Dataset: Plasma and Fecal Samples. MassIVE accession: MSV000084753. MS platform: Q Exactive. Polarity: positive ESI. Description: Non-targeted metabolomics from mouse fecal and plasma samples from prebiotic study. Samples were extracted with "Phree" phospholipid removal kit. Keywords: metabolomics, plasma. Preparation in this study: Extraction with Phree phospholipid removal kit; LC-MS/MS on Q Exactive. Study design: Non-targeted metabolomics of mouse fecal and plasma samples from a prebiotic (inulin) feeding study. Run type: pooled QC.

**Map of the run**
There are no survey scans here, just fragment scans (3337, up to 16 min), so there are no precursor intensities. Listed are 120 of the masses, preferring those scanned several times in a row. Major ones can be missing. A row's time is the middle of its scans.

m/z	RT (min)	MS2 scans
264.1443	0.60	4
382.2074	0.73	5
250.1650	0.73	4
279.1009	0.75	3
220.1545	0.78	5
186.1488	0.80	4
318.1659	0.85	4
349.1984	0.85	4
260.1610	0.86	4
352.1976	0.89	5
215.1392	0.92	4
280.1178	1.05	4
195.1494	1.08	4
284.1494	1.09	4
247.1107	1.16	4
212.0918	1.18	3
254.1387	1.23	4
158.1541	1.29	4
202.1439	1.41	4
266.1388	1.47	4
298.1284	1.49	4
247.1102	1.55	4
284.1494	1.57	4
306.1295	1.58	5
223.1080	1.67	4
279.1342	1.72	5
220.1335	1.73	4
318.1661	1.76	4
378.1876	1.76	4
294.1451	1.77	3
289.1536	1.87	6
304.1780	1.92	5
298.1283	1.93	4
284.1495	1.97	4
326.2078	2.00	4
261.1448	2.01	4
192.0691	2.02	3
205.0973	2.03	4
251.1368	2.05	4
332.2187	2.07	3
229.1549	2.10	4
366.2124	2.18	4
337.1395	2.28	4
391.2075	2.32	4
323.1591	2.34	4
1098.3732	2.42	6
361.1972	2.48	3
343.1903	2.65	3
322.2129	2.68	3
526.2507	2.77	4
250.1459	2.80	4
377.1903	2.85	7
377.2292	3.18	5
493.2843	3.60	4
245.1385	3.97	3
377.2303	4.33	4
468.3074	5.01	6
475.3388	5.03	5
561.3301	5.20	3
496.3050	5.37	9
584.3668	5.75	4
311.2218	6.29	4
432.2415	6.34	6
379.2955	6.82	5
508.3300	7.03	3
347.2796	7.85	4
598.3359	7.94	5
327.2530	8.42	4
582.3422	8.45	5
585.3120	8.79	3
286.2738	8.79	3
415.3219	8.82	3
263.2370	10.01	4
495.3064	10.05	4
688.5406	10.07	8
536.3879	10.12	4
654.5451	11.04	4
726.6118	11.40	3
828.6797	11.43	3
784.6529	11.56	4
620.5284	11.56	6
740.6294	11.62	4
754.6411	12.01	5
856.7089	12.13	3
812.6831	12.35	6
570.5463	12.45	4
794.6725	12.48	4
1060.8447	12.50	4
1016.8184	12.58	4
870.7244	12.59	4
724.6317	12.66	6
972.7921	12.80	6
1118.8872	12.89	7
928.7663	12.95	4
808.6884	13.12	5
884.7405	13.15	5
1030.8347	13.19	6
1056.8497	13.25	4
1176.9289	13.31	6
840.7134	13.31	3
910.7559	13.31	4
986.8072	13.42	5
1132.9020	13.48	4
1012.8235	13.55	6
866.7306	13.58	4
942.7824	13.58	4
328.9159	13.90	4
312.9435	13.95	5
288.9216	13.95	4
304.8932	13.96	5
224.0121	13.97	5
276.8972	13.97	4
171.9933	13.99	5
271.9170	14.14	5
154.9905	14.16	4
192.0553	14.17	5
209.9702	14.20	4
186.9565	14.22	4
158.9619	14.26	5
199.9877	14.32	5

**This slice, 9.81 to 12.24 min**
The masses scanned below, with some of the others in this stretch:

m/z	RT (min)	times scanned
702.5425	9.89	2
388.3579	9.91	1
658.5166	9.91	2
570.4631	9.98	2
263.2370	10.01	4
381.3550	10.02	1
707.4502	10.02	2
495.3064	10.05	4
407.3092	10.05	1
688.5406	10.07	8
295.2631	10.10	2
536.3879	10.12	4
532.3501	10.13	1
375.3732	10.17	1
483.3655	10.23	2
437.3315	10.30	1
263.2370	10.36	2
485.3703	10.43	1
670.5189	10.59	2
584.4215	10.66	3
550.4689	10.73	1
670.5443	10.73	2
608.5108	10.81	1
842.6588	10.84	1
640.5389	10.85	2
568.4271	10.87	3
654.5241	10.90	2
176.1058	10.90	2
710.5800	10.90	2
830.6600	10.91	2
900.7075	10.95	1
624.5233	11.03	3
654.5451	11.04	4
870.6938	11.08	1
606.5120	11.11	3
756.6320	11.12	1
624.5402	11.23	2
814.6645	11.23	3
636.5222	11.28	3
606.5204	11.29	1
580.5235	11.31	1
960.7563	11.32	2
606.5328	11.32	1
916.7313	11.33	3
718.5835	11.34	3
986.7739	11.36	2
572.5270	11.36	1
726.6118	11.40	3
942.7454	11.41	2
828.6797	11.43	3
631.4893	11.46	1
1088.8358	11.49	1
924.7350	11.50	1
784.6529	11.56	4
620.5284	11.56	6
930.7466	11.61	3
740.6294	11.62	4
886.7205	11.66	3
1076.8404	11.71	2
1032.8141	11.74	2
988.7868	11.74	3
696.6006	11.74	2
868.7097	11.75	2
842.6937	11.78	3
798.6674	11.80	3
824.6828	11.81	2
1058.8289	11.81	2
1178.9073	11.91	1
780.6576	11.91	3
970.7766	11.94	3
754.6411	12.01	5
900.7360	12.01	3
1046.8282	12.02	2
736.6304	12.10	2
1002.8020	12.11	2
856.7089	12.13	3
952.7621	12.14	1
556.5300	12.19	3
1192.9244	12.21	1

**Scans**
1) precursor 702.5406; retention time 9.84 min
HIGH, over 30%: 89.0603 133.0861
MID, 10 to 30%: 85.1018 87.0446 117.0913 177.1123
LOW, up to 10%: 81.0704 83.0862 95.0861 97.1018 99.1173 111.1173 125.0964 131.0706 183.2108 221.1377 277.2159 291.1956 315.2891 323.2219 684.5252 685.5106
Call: C35H76NO12+; most likely C35H72O12 as [M+NH4]+. No structure assigned.
Fragment ions:
85.1018 C6H13+
87.0446 C4H7O2+
89.0603 C4H9O2+
97.1018 C7H13+
117.0913 C6H13O2+
133.0861 C6H13O3+
177.1123 C8H17O4+
277.2159 C18H29O2+
291.1956 C18H27O3+
684.5252 C35H74NO11+ (loss of H2O)
685.5106 C35H73O12+ (loss of NH3)
Structure candidates for C35H72O12 [M+NH4]+, most likely first:
CCCCCCCCCCCCCOCCOCCOCCOCCOCCOCCOCCOCCOCCOCCOCCO, p=47%
CC(C)CCCCCCCCCCOCCOCCOCCOCCOCCOCCOCCOCCOCCOCCOCCO, p=4%
something else, p=49%

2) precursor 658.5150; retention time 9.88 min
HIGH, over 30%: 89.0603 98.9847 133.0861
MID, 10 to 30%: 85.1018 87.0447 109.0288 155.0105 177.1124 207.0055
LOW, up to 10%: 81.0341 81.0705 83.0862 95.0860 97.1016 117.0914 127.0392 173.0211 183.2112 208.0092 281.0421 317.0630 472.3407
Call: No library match. Formula: undetermined. Low-mass fragments fit 133.0861 C6H13O3+, 127.0392 C6H7O3+, 117.0914 C6H13O2+, 109.0288 C6H5O2+, 97.1016 C7H13+, 95.0860 C7H11+, 89.0603 C4H9O2+, 87.0447 C4H7O2+, 85.1018 C6H13+, 83.0862 C6H11+, 81.0705 C6H9+, 81.0341 C5H5O+. Possible markers: 133.0861 (polyethylene glycol unit), 89.0603 (polyethylene glycol unit).

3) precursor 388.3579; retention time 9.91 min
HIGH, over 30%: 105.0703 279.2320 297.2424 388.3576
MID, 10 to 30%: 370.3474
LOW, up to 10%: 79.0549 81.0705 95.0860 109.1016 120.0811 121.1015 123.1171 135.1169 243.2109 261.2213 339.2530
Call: C26H46NO+; most likely C26H45NO as [M+H]+. No structure assigned.
Fragment ions:
81.0705 C6H9+
95.0860 C7H11+
105.0703 C8H9+
109.1016 C8H13+
121.1015 C9H13+
123.1171 C9H15+
243.2109 C18H27+
261.2213 C18H29O+
370.3474 C26H44N+ (loss of H2O)
388.3576 C26H46NO+ (precursor)

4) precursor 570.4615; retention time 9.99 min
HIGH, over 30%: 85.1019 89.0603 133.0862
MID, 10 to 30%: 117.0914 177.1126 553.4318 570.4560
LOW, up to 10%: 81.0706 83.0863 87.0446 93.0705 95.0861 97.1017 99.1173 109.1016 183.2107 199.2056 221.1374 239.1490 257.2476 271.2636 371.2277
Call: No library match. Formula: undetermined. Low-mass fragments fit 133.0862 C6H13O3+, 117.0914 C6H13O2+, 99.1173 C7H15+, 97.1017 C7H13+, 95.0861 C7H11+, 89.0603 C4H9O2+, 87.0446 C4H7O2+, 85.1019 C6H13+, 81.0706 C6H9+. Possible markers: 133.0862 (polyethylene glycol unit), 89.0603 (polyethylene glycol unit).

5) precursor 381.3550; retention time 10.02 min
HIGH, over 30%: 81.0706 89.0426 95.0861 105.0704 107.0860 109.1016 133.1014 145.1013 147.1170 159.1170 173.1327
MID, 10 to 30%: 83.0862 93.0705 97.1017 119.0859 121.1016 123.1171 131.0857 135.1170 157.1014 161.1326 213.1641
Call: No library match. Ranked ion formulas (unconfirmed): C25H49S+, score 0.17. Low-mass fragments fit 173.1327 C13H17+, 161.1326 C12H17+, 159.1170 C12H15+, 157.1014 C12H13+, 147.1170 C11H15+, 145.1013 C11H13+, 135.1170 C10H15+, 133.1014 C10H13+, 131.0857 C10H11+, 123.1171 C9H15+, 121.1016 C9H13+, 119.0859 C9H11+, 109.1016 C8H13+, 107.0860 C8H11+, 105.0704 C8H9+, 97.1017 C7H13+, 95.0861 C7H11+, 93.0705 C7H9+, 83.0862 C6H11+, 81.0706 C6H9+.

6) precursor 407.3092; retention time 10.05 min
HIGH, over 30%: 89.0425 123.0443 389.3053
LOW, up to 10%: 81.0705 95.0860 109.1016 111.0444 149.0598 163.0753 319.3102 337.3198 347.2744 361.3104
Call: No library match. Formula: undetermined. Low-mass fragments fit 123.0443 C7H7O2+, 95.0860 C7H11+.

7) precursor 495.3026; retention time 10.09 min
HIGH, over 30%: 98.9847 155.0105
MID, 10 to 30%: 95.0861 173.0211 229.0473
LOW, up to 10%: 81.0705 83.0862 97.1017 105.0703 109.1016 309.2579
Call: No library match. Formula: undetermined. Low-mass fragments fit 109.1016 C8H13+, 105.0703 C8H9+, 97.1017 C7H13+, 95.0861 C7H11+, 81.0705 C6H9+.

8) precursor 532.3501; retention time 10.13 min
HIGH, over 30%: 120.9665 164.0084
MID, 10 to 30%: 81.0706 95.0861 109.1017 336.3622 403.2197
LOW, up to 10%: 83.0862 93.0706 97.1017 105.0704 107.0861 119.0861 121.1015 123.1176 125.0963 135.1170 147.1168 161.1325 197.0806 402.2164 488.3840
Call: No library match. Formula: undetermined. Low-mass fragments fit 161.1325 C12H17+, 147.1168 C11H15+, 135.1170 C10H15+, 125.0963 C8H13O+, 121.1015 C9H13+, 109.1017 C8H13+, 107.0861 C8H11+, 105.0704 C8H9+, 97.1017 C7H13+, 95.0861 C7H11+, 93.0706 C7H9+, 83.0862 C6H11+, 81.0706 C6H9+.

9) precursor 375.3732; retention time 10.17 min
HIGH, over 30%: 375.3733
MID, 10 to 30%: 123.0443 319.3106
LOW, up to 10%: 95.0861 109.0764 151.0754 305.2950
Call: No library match. Formula: undetermined. Precursor loses C4H8 to 319.3106. Low-mass fragments fit 123.0443 C7H7O2+, 109.0764 C6H9N2+, 95.0861 C7H11+.

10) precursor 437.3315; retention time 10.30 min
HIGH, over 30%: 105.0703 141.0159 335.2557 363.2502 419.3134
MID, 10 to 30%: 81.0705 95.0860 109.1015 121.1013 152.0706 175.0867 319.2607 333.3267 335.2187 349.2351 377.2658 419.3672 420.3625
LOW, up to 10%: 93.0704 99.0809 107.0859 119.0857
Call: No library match. Formula: undetermined. Low-mass fragments fit 121.1013 C9H13+, 119.0857 C9H11+, 109.1015 C8H13+, 107.0859 C8H11+, 105.0703 C8H9+, 99.0809 C6H11O+, 95.0860 C7H11+, 93.0704 C7H9+, 81.0705 C6H9+.

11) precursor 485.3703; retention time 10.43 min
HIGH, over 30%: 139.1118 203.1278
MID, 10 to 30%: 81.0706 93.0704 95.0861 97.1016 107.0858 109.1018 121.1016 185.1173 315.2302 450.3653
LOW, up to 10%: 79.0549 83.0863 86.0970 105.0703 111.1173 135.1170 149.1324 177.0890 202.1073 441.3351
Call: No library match. Ranked ion formulas (unconfirmed): C25H49N4O5+, score 0.12. Low-mass fragments fit 149.1324 C11H17+, 139.1118 C9H15O+, 135.1170 C10H15+, 121.1016 C9H13+, 111.1173 C8H15+, 109.1018 C8H13+, 107.0858 C8H11+, 105.0703 C8H9+, 97.1016 C7H13+, 95.0861 C7H11+, 93.0704 C7H9+, 86.0970 C5H12N+, 83.0863 C6H11+, 81.0706 C6H9+, 79.0549 C6H7+.

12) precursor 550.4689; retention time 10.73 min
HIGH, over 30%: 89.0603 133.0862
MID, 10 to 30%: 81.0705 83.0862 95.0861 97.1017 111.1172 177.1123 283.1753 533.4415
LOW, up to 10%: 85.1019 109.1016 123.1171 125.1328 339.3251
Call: [M+NH4]+ of C30H60O7; a weak lead is CCCCCCCCC=CCCCCCCCCOCCOCCOCCOCCOCCOCCO or something close to it. Class: Organooxygen compounds.
Fragment ions:
81.0705 C6H9+
83.0862 C6H11+
85.1019 C6H13+
95.0861 C7H11+
97.1017 C7H13+
109.1016 C8H13+
111.1172 C8H15+
123.1171 C9H15+
125.1328 C9H17+
283.1753 C12H27O7+
533.4415 C30H61O7+ (loss of NH3)

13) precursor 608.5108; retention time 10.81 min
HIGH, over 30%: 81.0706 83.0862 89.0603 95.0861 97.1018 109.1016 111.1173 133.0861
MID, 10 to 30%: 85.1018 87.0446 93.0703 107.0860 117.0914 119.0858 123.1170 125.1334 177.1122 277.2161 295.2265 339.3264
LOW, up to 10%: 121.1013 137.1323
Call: Tentative composition C33H70NO8+. Another ion of the same compound would help confirm this.
Fragment ions:
81.0706 C6H9+
83.0862 C6H11+
85.1018 C6H13+
87.0446 C4H7O2+
93.0703 C7H9+
95.0861 C7H11+
97.1018 C7H13+
107.0860 C8H11+
109.1016 C8H13+
111.1173 C8H15+
117.0914 C6H13O2+
119.0858 C9H11+
121.1013 C9H13+
123.1170 C9H15+
125.1334 C9H17+
137.1323 C10H17+
277.2161 C18H29O2+
295.2265 C18H31O3+

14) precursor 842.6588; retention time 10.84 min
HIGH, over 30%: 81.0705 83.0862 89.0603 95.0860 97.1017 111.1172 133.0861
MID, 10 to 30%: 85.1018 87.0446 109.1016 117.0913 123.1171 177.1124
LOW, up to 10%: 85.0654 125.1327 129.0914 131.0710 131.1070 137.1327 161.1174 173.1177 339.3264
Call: C44H92NO13+; most likely C44H88O13 as [M+NH4]+. No structure assigned.
Fragment ions:
81.0705 C6H9+
83.0862 C6H11+
85.0654 C5H9O+
85.1018 C6H13+
87.0446 C4H7O2+
95.0860 C7H11+
97.1017 C7H13+
109.1016 C8H13+
111.1172 C8H15+
117.0913 C6H13O2+
123.1171 C9H15+
125.1327 C9H17+
129.0914 C7H13O2+
131.0710 C6H11O3+
137.1327 C10H17+
161.1174 C8H17O3+
339.3264 C22H43O2+

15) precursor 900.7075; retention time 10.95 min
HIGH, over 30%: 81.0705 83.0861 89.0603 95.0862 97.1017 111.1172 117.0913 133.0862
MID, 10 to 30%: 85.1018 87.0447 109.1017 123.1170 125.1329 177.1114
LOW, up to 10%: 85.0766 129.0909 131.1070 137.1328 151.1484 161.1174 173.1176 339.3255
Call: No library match. Formula: undetermined. Low-mass fragments fit 173.1176 C9H17O3+, 161.1174 C8H17O3+, 151.1484 C11H19+, 137.1328 C10H17+, 133.0862 C6H13O3+, 131.1070 C7H15O2+, 125.1329 C9H17+, 123.1170 C9H15+, 117.0913 C6H13O2+, 111.1172 C8H15+, 109.1017 C8H13+, 97.1017 C7H13+, 95.0862 C7H11+, 89.0603 C4H9O2+, 87.0447 C4H7O2+, 85.1018 C6H13+, 85.0766 C4H9N2+, 83.0861 C6H11+, 81.0705 C6H9+. Possible markers: 133.0862 (polyethylene glycol unit), 89.0603 (polyethylene glycol unit).

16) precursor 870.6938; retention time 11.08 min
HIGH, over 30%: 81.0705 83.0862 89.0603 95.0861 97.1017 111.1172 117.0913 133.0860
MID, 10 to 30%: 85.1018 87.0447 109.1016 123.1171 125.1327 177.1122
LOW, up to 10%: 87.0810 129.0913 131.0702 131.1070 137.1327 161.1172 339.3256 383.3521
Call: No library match. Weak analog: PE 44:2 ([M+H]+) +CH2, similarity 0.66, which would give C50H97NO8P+. Formula: undetermined. Low-mass fragments fit 137.1327 C10H17+, 133.0860 C6H13O3+, 131.1070 C7H15O2+, 129.0913 C7H13O2+, 125.1327 C9H17+, 123.1171 C9H15+, 117.0913 C6H13O2+, 111.1172 C8H15+, 109.1016 C8H13+, 97.1017 C7H13+, 95.0861 C7H11+, 89.0603 C4H9O2+, 87.0447 C4H7O2+, 85.1018 C6H13+, 83.0862 C6H11+, 81.0705 C6H9+. Possible markers: 133.0860 (polyethylene glycol unit), 89.0603 (polyethylene glycol unit).

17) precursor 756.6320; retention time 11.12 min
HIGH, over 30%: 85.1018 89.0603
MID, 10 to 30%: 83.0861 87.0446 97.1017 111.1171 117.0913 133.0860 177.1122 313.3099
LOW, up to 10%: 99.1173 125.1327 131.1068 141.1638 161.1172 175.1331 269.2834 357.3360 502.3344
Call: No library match. Formula: undetermined. Low-mass fragments fit 161.1172 C8H17O3+, 133.0860 C6H13O3+, 131.1068 C7H15O2+, 117.0913 C6H13O2+, 111.1171 C8H15+, 99.1173 C7H15+, 97.1017 C7H13+, 89.0603 C4H9O2+, 87.0446 C4H7O2+, 85.1018 C6H13+, 83.0861 C6H11+. Possible markers: 133.0860 (polyethylene glycol unit), 89.0603 (polyethylene glycol unit).

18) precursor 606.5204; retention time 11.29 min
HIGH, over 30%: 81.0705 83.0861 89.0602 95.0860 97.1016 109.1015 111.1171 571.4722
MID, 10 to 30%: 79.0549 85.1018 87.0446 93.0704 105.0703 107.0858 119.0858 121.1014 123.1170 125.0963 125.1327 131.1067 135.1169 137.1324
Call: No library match. Ranked ion formulas (unconfirmed): C36H68N3O4+, score 0.18. Low-mass fragments fit 137.1324 C10H17+, 135.1169 C10H15+, 131.1067 C7H15O2+, 125.1327 C9H17+, 125.0963 C8H13O+, 123.1170 C9H15+, 121.1014 C9H13+, 119.0858 C9H11+, 111.1171 C8H15+, 109.1015 C8H13+, 107.0858 C8H11+, 105.0703 C8H9+, 97.1016 C7H13+, 95.0860 C7H11+, 93.0704 C7H9+, 89.0602 C4H9O2+, 87.0446 C4H7O2+, 85.1018 C6H13+, 83.0861 C6H11+, 81.0705 C6H9+, 79.0549 C6H7+. Possible markers: 89.0602 (polyethylene glycol unit).

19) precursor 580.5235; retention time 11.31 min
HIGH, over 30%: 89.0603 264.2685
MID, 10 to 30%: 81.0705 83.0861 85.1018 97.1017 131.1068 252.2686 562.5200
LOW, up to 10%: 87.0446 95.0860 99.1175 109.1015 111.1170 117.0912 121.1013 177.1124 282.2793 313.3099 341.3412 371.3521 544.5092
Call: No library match. Formula: undetermined. Low-mass fragments fit 131.1068 C7H15O2+, 117.0912 C6H13O2+, 111.1170 C8H15+, 109.1015 C8H13+, 97.1017 C7H13+, 95.0860 C7H11+, 89.0603 C4H9O2+, 87.0446 C4H7O2+, 85.1018 C6H13+, 83.0861 C6H11+, 81.0705 C6H9+. Possible markers: 89.0603 (polyethylene glycol unit).

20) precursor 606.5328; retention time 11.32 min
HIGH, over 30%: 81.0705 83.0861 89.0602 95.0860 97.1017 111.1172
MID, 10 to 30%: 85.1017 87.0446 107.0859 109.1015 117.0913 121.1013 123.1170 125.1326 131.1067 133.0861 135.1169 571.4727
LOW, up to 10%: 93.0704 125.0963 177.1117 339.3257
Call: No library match. Ranked ion formulas (unconfirmed): C34H72NO7+, score 0.09. Low-mass fragments fit 135.1169 C10H15+, 133.0861 C6H13O3+, 131.1067 C7H15O2+, 125.1326 C9H17+, 125.0963 C8H13O+, 123.1170 C9H15+, 121.1013 C9H13+, 117.0913 C6H13O2+, 111.1172 C8H15+, 109.1015 C8H13+, 107.0859 C8H11+, 97.1017 C7H13+, 95.0860 C7H11+, 93.0704 C7H9+, 89.0602 C4H9O2+, 87.0446 C4H7O2+, 85.1017 C6H13+, 83.0861 C6H11+, 81.0705 C6H9+. Possible markers: 89.0602 (polyethylene glycol unit).

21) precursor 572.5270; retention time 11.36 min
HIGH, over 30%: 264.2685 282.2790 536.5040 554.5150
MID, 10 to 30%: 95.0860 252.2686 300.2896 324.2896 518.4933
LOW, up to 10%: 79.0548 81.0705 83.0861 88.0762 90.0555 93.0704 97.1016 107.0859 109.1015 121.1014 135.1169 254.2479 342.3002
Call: Tentatively the lipid Cer 34:0;O4 (C34H69NO5, [M+H]+).
Fragment ions:
79.0548 C6H7+
81.0705 C6H9+
83.0861 C6H11+
88.0762 C4H10NO+
90.0555 C3H8NO2+
93.0704 C7H9+
95.0860 C7H11+
97.1016 C7H13+
107.0859 C8H11+
109.1015 C8H13+
121.1014 C9H13+
135.1169 C10H15+
252.2686 C17H34N+
254.2479 C16H32NO+
264.2685 C18H34N+
282.2790 C18H36NO+
300.2896 C18H38NO2+
342.3002 C20H40NO3+
518.4933 C34H64NO2+ (loss of 3 H2O)
536.5040 C34H66NO3+ (loss of 2 H2O)
554.5150 C34H68NO4+ (loss of H2O)

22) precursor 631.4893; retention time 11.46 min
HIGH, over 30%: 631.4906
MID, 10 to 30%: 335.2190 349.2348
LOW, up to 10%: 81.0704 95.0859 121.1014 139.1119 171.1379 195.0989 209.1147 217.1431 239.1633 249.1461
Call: Tentative composition C37H68NaO6+. Another ion of the same compound would help confirm this.
Fragment ions:
81.0704 C6H9+
95.0859 C7H11+
121.1014 C9H13+
139.1119 C9H15O+
171.1379 C10H19O2+
195.0989 C9H16NaO3+
209.1147 C10H18NaO3+
217.1431 C11H21O4+
249.1461 C13H22NaO3+
335.2190 C18H32NaO4+
349.2348 C19H34NaO4+
631.4906 C37H68NaO6+ (precursor)

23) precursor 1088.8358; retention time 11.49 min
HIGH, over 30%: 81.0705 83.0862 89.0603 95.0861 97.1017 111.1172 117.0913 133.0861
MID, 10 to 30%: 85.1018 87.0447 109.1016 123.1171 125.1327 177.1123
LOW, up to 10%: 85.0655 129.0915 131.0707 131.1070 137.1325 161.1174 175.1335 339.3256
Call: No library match. Formula: undetermined. Low-mass fragments fit 161.1174 C8H17O3+, 137.1325 C10H17+, 133.0861 C6H13O3+, 131.1070 C7H15O2+, 129.0915 C7H13O2+, 125.1327 C9H17+, 123.1171 C9H15+, 117.0913 C6H13O2+, 111.1172 C8H15+, 109.1016 C8H13+, 97.1017 C7H13+, 95.0861 C7H11+, 89.0603 C4H9O2+, 87.0447 C4H7O2+, 85.1018 C6H13+, 83.0862 C6H11+, 81.0705 C6H9+. Possible markers: 133.0861 (polyethylene glycol unit), 89.0603 (polyethylene glycol unit).

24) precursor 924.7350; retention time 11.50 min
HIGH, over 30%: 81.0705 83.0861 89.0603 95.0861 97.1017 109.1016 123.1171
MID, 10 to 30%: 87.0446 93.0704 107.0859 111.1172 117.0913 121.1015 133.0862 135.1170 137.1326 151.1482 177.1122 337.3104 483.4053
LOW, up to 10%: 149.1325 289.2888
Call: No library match. Formula: undetermined. Low-mass fragments fit 151.1482 C11H19+, 149.1325 C11H17+, 137.1326 C10H17+, 135.1170 C10H15+, 133.0862 C6H13O3+, 123.1171 C9H15+, 121.1015 C9H13+, 117.0913 C6H13O2+, 111.1172 C8H15+, 109.1016 C8H13+, 107.0859 C8H11+, 97.1017 C7H13+, 95.0861 C7H11+, 93.0704 C7H9+, 89.0603 C4H9O2+, 87.0446 C4H7O2+, 83.0861 C6H11+, 81.0705 C6H9+. Possible markers: 133.0862 (polyethylene glycol unit), 89.0603 (polyethylene glycol unit).

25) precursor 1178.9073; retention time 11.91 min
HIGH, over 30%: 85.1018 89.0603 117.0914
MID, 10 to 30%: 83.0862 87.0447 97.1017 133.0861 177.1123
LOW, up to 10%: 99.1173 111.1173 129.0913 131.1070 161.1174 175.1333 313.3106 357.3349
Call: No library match. Formula: undetermined. Low-mass fragments fit 161.1174 C8H17O3+, 133.0861 C6H13O3+, 117.0914 C6H13O2+, 111.1173 C8H15+, 99.1173 C7H15+, 97.1017 C7H13+, 89.0603 C4H9O2+, 87.0447 C4H7O2+, 85.1018 C6H13+, 83.0862 C6H11+. Possible markers: 133.0861 (polyethylene glycol unit), 89.0603 (polyethylene glycol unit).

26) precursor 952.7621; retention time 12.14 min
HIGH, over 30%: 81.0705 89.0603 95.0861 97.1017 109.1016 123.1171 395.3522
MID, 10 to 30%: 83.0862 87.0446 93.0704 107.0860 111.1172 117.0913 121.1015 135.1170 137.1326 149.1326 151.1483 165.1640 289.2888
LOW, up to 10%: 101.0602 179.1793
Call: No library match. Formula: undetermined. Low-mass fragments fit 165.1640 C12H21+, 151.1483 C11H19+, 149.1326 C11H17+, 137.1326 C10H17+, 135.1170 C10H15+, 123.1171 C9H15+, 121.1015 C9H13+, 117.0913 C6H13O2+, 111.1172 C8H15+, 109.1016 C8H13+, 107.0860 C8H11+, 101.0602 C5H9O2+, 97.1017 C7H13+, 95.0861 C7H11+, 93.0704 C7H9+, 89.0603 C4H9O2+, 87.0446 C4H7O2+, 83.0862 C6H11+, 81.0705 C6H9+. Possible markers: 89.0603 (polyethylene glycol unit).

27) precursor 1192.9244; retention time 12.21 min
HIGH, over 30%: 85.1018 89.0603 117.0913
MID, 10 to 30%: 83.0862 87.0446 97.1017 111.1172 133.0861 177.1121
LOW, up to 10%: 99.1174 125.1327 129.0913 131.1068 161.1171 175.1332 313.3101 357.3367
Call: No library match. Formula: undetermined. Low-mass fragments fit 133.0861 C6H13O3+, 131.1068 C7H15O2+, 117.0913 C6H13O2+, 111.1172 C8H15+, 99.1174 C7H15+, 97.1017 C7H13+, 89.0603 C4H9O2+, 87.0446 C4H7O2+, 85.1018 C6H13+, 83.0862 C6H11+. Possible markers: 133.0861 (polyethylene glycol unit), 89.0603 (polyethylene glycol unit).

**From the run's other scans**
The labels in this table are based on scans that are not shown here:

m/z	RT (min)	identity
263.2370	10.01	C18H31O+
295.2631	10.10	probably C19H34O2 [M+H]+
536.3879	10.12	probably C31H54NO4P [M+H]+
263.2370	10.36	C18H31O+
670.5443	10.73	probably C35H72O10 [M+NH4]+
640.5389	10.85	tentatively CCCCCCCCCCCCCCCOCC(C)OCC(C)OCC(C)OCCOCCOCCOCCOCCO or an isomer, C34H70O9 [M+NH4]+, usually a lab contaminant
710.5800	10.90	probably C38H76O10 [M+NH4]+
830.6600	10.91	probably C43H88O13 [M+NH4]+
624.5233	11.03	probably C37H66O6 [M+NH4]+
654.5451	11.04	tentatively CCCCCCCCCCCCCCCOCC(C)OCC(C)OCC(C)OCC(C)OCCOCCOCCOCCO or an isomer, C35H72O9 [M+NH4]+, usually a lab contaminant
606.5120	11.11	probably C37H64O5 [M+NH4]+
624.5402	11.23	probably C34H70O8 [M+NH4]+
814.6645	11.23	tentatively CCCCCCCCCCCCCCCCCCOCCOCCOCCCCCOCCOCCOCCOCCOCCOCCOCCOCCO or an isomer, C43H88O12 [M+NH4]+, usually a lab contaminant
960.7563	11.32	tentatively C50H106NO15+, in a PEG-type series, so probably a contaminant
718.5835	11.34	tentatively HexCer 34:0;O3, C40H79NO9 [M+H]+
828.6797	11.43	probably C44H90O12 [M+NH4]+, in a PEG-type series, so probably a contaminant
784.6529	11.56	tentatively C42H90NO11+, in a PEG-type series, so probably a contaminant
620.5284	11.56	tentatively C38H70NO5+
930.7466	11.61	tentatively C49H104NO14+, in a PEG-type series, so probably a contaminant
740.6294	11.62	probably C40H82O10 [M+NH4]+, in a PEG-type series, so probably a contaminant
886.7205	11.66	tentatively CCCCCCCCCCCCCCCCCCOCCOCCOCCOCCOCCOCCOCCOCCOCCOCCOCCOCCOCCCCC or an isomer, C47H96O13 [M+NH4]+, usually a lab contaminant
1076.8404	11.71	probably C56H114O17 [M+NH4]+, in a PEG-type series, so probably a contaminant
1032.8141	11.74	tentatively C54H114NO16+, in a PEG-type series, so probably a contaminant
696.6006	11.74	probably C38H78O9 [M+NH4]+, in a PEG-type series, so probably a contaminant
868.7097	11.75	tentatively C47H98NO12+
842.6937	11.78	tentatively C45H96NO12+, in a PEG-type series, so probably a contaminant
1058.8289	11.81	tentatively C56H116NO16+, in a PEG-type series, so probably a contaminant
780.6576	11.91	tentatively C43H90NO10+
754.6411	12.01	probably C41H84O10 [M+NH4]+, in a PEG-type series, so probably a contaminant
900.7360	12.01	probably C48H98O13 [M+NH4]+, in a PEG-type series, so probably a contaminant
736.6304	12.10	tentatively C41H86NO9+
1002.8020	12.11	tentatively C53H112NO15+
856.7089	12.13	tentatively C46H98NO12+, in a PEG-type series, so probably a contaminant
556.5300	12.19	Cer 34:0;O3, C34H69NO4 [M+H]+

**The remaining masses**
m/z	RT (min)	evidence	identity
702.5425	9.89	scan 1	probably C35H72O12 [M+NH4]+
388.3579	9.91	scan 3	probably C26H45NO [M+H]+
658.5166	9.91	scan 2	unknown
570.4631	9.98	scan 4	unknown
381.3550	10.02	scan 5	unknown
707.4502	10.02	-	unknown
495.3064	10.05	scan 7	unknown
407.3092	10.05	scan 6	unknown
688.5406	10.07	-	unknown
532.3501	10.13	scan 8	unknown
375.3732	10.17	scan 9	unknown
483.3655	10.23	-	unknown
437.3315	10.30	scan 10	unknown
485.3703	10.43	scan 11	unknown
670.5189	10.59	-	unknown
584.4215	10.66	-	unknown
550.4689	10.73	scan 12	tentatively CCCCCCCCC=CCCCCCCCCOCCOCCOCCOCCOCCOCCO or an isomer, C30H60O7 [M+NH4]+, usually a lab contaminant
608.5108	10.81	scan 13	tentatively C33H70NO8+
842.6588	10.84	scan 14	probably C44H88O13 [M+NH4]+
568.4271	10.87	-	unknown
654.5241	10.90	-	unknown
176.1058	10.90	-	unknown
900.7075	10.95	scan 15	unknown
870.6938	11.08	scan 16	unknown
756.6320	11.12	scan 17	unknown
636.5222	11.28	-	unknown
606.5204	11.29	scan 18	unknown
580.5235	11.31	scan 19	unknown
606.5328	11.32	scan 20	unknown
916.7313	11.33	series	probably a PEG-type polymer or detergent, in a series with steps of C2H4O
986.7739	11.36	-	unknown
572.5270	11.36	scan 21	tentatively Cer 34:0;O4, C34H69NO5 [M+H]+
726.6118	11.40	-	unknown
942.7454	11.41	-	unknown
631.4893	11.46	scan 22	tentatively C37H68NaO6+
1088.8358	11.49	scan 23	unknown
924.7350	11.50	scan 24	unknown
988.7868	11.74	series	probably a PEG-type polymer or detergent, in a series with steps of C2H4O
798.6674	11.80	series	probably a PEG-type polymer or detergent, in a series with steps of C2H4O
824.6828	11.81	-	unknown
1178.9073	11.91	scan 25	unknown
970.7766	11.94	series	probably a PEG-type polymer or detergent, in a series with steps of C2H4O
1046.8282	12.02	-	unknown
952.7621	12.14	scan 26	unknown
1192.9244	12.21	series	probably a PEG-type polymer or detergent, in a series with steps of C2H4O